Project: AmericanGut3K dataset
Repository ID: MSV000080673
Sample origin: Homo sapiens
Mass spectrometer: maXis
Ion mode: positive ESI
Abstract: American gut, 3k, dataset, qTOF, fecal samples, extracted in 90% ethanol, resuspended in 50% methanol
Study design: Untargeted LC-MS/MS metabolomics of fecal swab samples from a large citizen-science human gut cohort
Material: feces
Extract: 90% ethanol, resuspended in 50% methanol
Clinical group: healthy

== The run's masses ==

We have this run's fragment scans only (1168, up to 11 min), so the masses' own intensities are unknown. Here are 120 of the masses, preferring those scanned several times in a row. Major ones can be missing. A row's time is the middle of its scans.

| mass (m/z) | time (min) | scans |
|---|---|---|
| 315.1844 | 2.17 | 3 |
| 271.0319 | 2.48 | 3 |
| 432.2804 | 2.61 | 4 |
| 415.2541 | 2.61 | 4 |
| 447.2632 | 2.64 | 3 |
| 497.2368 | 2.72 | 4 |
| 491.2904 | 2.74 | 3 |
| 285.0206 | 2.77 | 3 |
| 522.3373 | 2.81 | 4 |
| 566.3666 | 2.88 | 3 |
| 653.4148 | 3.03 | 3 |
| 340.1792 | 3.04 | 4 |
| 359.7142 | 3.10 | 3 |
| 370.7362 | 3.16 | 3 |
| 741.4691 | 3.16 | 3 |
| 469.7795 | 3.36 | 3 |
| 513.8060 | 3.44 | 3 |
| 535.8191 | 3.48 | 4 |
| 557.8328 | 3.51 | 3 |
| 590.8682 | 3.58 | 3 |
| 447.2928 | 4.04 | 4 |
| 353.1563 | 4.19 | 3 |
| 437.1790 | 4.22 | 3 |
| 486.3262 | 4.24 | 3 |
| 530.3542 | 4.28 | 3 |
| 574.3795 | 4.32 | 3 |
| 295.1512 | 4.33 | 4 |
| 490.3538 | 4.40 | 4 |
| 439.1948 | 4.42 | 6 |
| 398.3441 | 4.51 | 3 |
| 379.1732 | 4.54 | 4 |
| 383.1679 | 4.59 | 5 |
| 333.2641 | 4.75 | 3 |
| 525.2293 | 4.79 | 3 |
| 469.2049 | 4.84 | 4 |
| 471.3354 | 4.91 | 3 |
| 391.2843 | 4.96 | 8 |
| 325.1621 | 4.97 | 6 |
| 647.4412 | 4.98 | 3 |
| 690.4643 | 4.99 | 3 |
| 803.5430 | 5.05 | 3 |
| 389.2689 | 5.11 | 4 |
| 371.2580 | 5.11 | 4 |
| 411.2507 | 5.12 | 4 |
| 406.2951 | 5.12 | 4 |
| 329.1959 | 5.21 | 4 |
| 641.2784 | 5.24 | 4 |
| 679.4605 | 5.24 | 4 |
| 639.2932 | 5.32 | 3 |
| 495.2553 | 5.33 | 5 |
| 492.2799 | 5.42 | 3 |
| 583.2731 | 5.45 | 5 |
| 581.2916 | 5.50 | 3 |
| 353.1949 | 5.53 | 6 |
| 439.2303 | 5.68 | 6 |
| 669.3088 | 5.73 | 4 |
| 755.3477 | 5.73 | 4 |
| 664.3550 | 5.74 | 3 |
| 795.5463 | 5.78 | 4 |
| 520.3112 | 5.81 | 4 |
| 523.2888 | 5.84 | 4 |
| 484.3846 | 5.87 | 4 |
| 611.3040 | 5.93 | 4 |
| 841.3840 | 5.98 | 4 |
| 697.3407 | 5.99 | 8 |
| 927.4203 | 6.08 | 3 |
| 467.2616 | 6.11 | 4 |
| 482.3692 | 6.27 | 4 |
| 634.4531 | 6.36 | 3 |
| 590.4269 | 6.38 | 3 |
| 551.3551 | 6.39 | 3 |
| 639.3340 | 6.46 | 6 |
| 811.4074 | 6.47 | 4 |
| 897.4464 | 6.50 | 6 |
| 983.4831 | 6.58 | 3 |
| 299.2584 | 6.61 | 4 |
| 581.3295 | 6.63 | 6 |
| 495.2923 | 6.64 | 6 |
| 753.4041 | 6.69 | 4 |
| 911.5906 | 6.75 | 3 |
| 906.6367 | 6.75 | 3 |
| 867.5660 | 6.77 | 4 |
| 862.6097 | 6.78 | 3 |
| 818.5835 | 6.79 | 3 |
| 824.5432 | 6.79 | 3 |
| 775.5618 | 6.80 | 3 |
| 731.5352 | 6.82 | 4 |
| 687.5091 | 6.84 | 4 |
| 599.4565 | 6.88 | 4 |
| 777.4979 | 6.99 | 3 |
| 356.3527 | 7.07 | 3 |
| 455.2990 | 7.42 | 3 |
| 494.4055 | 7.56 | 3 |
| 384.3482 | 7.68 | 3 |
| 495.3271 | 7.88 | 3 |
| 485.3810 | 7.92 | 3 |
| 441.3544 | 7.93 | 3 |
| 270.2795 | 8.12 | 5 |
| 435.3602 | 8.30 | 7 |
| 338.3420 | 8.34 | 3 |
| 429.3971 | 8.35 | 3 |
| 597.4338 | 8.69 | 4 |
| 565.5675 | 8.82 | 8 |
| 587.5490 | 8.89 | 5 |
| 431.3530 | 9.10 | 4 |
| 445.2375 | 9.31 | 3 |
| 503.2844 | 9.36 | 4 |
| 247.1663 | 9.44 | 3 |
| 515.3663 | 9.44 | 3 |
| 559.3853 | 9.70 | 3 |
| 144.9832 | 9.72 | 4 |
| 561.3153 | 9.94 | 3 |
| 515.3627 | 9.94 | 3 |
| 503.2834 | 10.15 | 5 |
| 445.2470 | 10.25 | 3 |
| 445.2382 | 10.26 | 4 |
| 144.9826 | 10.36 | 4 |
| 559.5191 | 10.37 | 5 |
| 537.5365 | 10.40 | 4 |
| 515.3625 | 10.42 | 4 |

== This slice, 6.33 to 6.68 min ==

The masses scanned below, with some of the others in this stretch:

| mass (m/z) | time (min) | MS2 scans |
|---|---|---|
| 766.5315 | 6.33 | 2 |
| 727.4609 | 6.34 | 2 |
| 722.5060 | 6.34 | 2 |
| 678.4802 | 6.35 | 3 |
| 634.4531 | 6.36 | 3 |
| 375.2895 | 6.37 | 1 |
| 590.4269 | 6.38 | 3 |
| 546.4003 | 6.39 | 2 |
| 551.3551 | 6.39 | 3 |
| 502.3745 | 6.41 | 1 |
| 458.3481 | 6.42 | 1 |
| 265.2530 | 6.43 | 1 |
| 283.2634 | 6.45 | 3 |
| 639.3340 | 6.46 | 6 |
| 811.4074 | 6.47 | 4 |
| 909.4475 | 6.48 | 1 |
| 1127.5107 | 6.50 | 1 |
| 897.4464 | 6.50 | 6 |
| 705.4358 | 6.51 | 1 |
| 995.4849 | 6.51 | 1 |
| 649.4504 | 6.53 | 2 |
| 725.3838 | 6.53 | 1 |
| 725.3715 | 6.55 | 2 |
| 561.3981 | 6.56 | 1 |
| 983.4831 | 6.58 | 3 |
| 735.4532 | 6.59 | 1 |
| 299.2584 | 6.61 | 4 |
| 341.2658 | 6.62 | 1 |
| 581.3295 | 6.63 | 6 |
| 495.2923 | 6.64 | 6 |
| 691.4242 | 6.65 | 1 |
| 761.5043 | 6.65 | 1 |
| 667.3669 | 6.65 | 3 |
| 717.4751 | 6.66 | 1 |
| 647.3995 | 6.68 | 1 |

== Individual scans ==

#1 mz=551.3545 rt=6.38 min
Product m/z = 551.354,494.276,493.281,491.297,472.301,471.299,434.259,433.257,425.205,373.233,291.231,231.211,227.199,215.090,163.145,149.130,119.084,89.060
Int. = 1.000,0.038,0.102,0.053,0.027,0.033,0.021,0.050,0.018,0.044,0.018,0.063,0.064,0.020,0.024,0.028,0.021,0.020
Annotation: Ion formula probably C29H52NaO8+. This ion alone may not settle the call. Estimated probability 0.68.
Peaks:
551.354: C29H52NaO8+ precursor
491.297: C26H44NaO7+ (C3H8O lost)
433.257: C23H38NaO6+
373.233: C21H34NaO4+
231.211: C17H27+
215.090: C10H15O5+

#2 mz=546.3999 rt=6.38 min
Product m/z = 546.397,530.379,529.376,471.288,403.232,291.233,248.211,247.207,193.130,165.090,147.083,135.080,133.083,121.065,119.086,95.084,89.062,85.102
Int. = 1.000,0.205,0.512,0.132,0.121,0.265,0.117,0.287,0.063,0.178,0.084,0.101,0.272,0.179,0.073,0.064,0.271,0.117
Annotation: The ion is C29H56NO8+. A better scan would help confirm this.

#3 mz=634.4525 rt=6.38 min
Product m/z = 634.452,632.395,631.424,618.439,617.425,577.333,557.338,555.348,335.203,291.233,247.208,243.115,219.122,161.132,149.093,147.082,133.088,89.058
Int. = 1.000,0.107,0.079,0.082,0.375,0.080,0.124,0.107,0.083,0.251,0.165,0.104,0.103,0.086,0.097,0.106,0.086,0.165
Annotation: Ion formula probably C33H64NO10+.

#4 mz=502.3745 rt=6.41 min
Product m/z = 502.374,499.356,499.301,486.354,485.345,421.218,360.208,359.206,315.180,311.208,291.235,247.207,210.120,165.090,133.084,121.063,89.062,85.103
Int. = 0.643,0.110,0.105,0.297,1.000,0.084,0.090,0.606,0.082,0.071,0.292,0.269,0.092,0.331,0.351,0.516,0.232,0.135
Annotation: Ion formula probably C27H52NO7+. Estimated probability 0.61.
Peaks:
502.374: C27H52NO7+ precursor
485.345: C27H49O7+ (NH3 lost)
359.206: C18H31O7+
315.180: C16H27O6+
247.207: C17H27O+
165.090: C10H13O2+
Ranked candidates for C27H48O7 [M+NH4]+:
CCCCCCCCCc1ccc(OCCOCCOCCOCCOCCOCCO)cc1 0.36
CCCCCCCCCc1ccccc1OCCOCCOCCOCCOCCOCCO 0.16
none of these 0.48

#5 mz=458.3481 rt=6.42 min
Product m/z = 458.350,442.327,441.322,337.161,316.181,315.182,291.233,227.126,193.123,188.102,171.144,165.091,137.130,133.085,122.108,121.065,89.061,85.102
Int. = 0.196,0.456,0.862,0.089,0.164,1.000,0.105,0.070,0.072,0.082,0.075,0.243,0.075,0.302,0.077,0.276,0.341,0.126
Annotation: Ion formula probably C25H48NO6+. A better scan would help confirm this. Estimated probability 0.81.
Peaks:
458.350: C25H48NO6+ precursor
441.322: C25H45O6+ (NH3 lost)
193.123: C12H17O2+
165.091: C10H13O2+
121.065: C8H9O+
85.102: C6H13+

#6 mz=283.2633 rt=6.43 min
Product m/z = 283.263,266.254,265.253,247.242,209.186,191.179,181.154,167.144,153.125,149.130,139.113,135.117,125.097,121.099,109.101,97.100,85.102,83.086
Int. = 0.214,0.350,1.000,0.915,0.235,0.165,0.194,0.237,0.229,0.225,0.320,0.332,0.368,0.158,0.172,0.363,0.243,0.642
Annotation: The ion is C18H35O2+. A better scan would help confirm this. Estimated probability 0.98.
Peaks:
283.263: C18H35O2+ precursor
265.253: C18H33O+ (H2O lost)
247.242: C18H31+ (2 H2O lost)
135.117: C10H15+
109.101: C8H13+
97.100: C7H13+
85.102: C6H13+
83.086: C6H11+

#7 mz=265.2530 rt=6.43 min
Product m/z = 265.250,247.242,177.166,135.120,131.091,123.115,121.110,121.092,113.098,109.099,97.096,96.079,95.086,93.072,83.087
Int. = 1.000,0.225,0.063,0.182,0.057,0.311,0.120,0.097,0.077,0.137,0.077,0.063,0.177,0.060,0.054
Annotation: The ion is C18H33O+.

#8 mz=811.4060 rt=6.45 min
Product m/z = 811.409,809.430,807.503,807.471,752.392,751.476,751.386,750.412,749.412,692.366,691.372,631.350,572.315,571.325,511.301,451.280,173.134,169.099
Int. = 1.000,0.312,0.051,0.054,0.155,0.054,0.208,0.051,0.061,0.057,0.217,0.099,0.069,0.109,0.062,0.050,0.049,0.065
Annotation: Ion formula probably C41H63O16+. A better scan would help confirm this. Estimated probability 0.74.
Peaks:
811.409: C41H63O16+ precursor
752.392: C39H60O14+•
751.386: C39H59O14+ (C2H4O2 lost)
750.412: C40H62O13+•
749.412: C40H61O13+ (CH2O3 lost)
691.372: C37H55O12+
572.315: C29H48O11+•
571.325: C33H47O8+
511.301: C31H43O6+
Ranked candidates for C41H62O16 [M+H]+:
CCOCC1C2(C)CCC3C(C)(C(OC(C)=O)C(OC(C)=O)C4(C)C3(O)CC(C)C3OC34C(=O)OC)C2C(OC(C)=O)C(OC(C)=O)C1(COC)C(C)OC(C)=O 0.07
CCOCC1(C(C)OC(C)=O)C(OC(C)=O)C(OC(C)=O)C2C(C)(CCC3C2(C)C(OC(C)=O)C(OC(C)=O)C2(C)C3(O)CC(C)C3OC32C(=O)OC)C1COC 0.06
none of these 0.87

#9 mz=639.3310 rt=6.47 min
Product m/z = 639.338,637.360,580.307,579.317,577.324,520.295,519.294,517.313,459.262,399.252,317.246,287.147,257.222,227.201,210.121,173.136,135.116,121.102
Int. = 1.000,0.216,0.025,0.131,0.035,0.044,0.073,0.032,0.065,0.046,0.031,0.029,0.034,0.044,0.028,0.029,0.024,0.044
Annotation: Ion formula probably C31H52NaO12+. A better scan would help confirm this. Estimated probability 0.74.
Peaks:
639.338: C31H52NaO12+ precursor
579.317: C31H47O10+
577.324: C28H49O12+ (C3H3Na lost)
399.252: C23H36NaO4+
227.201: C14H27O2+
135.116: C10H15+
121.102: C9H13+

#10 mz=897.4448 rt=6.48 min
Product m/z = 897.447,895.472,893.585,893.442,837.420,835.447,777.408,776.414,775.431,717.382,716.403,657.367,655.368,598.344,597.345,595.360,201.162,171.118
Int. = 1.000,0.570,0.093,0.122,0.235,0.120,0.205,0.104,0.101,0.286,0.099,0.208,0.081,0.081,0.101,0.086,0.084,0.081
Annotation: Ion formula probably C43H70NaO18+. A better scan would help confirm this. Estimated probability 0.70.
Peaks:
897.447: C43H70NaO18+ precursor
837.420: C41H66NaO16+ (C2H4O2 lost)
835.447: C42H68NaO15+ (CH2O3 lost)
777.408: C41H61O14+
717.382: C37H58NaO12+
598.344: C33H51NaO8+•
595.360: C34H52NaO7+
201.162: C15H21+

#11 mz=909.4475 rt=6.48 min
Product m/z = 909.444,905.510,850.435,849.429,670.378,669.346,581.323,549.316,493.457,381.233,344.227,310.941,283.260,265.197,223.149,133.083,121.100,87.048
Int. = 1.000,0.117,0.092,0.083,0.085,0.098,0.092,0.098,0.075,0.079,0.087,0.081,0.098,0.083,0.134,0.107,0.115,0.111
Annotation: Ion formula probably C44H70NaO18+. A better scan would help confirm this.

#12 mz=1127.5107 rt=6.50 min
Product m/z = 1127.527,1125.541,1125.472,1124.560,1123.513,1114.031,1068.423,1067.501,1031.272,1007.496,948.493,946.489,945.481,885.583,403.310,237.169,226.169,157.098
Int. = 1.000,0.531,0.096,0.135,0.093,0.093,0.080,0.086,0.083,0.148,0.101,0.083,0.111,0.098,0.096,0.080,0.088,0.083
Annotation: No confident formula. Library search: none.

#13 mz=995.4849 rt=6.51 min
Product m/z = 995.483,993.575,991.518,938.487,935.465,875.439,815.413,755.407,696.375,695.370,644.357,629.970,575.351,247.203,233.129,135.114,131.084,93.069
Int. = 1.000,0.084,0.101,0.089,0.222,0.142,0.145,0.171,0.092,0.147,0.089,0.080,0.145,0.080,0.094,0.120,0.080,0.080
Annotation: Ion formula probably C48H76NaO20+. A better scan would help confirm this. Estimated probability 0.82.
Peaks:
995.483: C48H76NaO20+ precursor
935.465: C48H71O18+
815.413: C42H64NaO14+
755.407: C35H63O17+
695.370: C29H59O18+
575.351: C31H52NaO8+
247.203: C15H28NaO+
131.084: C10H11+
93.069: C7H9+

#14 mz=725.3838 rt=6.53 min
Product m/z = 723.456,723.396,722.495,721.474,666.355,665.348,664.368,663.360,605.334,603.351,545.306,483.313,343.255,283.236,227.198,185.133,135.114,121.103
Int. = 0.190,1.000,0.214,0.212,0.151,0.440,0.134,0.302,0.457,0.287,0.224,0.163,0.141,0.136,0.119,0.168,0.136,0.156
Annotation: No confident formula. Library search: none.

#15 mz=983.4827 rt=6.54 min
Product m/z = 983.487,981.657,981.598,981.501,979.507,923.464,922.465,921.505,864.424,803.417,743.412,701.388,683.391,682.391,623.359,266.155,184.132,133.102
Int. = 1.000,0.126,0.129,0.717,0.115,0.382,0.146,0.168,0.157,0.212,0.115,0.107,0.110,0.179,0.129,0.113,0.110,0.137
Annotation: Ion formula probably C47H76NaO20+.

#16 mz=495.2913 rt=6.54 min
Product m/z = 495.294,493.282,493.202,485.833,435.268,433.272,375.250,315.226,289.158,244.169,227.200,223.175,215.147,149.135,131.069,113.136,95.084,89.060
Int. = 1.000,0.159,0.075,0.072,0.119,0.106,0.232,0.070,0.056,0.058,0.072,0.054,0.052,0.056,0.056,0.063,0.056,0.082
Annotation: Ion formula probably C25H44NaO8+. A better scan would help confirm this.

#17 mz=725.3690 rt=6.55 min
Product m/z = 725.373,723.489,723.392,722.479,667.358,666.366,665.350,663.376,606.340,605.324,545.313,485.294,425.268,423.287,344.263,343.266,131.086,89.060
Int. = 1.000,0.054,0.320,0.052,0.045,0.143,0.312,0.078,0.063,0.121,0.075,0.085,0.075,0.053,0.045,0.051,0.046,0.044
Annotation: Ion formula probably C35H58NaO14+. A better scan would help confirm this.

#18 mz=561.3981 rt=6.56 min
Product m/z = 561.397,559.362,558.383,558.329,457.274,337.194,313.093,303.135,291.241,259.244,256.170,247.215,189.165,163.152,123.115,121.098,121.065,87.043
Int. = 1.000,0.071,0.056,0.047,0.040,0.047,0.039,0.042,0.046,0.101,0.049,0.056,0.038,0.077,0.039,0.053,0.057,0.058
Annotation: Ion formula probably C28H58NaO9+. A better scan would help confirm this.

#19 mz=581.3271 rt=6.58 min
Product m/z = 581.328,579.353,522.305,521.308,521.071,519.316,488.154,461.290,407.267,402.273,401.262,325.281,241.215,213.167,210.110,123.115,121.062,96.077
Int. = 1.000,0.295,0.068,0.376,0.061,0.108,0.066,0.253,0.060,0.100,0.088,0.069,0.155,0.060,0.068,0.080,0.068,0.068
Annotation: Precursor loses C6H12O6 to 401.262. No confident formula. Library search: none.

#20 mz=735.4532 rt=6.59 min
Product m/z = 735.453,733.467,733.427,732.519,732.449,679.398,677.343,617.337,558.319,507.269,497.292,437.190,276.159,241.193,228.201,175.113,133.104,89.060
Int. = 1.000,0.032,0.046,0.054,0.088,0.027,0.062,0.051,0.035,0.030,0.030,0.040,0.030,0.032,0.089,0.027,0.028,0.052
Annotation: Ion formula probably C35H68NaO14+. This ion alone may not settle the call.

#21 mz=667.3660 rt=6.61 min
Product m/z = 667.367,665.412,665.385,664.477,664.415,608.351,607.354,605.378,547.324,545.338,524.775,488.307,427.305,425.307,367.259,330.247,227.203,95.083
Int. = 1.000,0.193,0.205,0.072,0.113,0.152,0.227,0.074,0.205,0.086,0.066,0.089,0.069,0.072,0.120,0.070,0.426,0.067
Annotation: No confident formula. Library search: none.

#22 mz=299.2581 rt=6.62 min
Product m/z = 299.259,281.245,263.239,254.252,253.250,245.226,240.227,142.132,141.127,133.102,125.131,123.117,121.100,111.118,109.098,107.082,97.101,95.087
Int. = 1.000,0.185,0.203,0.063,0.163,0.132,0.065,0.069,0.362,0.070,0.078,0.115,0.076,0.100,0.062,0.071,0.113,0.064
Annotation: The ion is C18H35O3+. A better scan would help confirm this.

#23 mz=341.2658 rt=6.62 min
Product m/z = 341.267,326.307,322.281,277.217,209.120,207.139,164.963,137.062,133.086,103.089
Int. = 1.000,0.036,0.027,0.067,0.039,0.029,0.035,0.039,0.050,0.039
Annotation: Ion formula probably C18H38NaO4+. This ion alone may not settle the call.

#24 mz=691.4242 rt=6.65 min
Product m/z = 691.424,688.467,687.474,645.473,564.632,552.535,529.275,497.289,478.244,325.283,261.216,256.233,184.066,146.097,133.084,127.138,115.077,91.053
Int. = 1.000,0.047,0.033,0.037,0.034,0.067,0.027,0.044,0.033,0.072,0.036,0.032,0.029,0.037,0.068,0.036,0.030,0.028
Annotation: Ion formula probably C33H64NaO13+. This ion alone may not settle the call.

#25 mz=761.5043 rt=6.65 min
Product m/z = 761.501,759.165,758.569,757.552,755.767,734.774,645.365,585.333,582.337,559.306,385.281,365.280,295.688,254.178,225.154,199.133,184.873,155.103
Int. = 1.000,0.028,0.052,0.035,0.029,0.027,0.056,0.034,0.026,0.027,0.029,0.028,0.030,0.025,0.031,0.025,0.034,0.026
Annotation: Ion formula probably C40H73O13+. A better scan would help confirm this.

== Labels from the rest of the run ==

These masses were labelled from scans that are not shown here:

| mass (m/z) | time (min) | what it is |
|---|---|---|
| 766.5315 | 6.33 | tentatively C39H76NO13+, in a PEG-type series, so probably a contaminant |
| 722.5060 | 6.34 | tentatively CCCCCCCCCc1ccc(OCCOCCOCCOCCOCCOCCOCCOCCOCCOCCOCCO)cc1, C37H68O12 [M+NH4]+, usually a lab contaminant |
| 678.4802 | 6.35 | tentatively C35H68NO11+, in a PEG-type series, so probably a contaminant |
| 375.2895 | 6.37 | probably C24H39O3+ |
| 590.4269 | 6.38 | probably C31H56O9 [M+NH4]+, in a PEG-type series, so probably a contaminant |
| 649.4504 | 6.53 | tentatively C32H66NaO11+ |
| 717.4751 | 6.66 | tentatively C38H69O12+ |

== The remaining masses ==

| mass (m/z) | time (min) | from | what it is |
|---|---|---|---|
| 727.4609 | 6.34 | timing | probably [M+Na]+ of the molecule that gives 722.5060 (C37H68O12), usually a lab contaminant |
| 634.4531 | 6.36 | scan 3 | tentatively C33H64NO10+, in a PEG-type series, so probably a contaminant |
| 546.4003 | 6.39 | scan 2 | probably C29H56NO8+, in a PEG-type series, so probably a contaminant |
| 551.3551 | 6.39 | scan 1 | tentatively C29H52NaO8+ |
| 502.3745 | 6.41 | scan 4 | tentatively C27H52NO7+, in a PEG-type series, so probably a contaminant |
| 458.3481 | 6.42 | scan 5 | tentatively C25H48NO6+, in a PEG-type series, so probably a contaminant |
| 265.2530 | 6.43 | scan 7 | probably C18H33O+ |
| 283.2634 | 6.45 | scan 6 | probably C18H35O2+ |
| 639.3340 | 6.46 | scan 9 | tentatively C31H52NaO12+ |
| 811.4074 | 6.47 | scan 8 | tentatively C41H63O16+ |
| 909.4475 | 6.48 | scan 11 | tentatively C44H70NaO18+ |
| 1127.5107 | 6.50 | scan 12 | not assigned |
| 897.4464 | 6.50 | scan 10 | tentatively C43H70NaO18+ |
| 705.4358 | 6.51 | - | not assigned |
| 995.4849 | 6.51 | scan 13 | tentatively C48H76NaO20+ |
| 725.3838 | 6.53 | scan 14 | not assigned |
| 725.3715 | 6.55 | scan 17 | tentatively C35H58NaO14+ |
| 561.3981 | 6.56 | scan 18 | tentatively C28H58NaO9+ |
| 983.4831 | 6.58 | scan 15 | tentatively C47H76NaO20+ |
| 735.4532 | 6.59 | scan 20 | tentatively C35H68NaO14+ |
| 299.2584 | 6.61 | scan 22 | probably C18H35O3+ |
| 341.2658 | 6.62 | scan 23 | tentatively C18H38NaO4+ |
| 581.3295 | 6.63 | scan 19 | not assigned |
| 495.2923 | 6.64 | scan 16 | tentatively C25H44NaO8+ |
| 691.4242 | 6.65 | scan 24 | tentatively C33H64NaO13+ |
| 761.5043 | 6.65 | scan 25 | tentatively C40H73O13+ |
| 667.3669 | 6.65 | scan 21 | not assigned |
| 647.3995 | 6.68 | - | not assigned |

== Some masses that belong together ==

- At 6.34 min, 2 masses probably come from one molecule, tentatively CCCCCCCCCc1ccc(OCCOCCOCCOCCOCCOCCOCCOCCOCCOCCOCCO)cc1 (C37H68O12), usually a lab contaminant: 722.5060 [M+NH4]+ and 727.4609 [M+Na]+.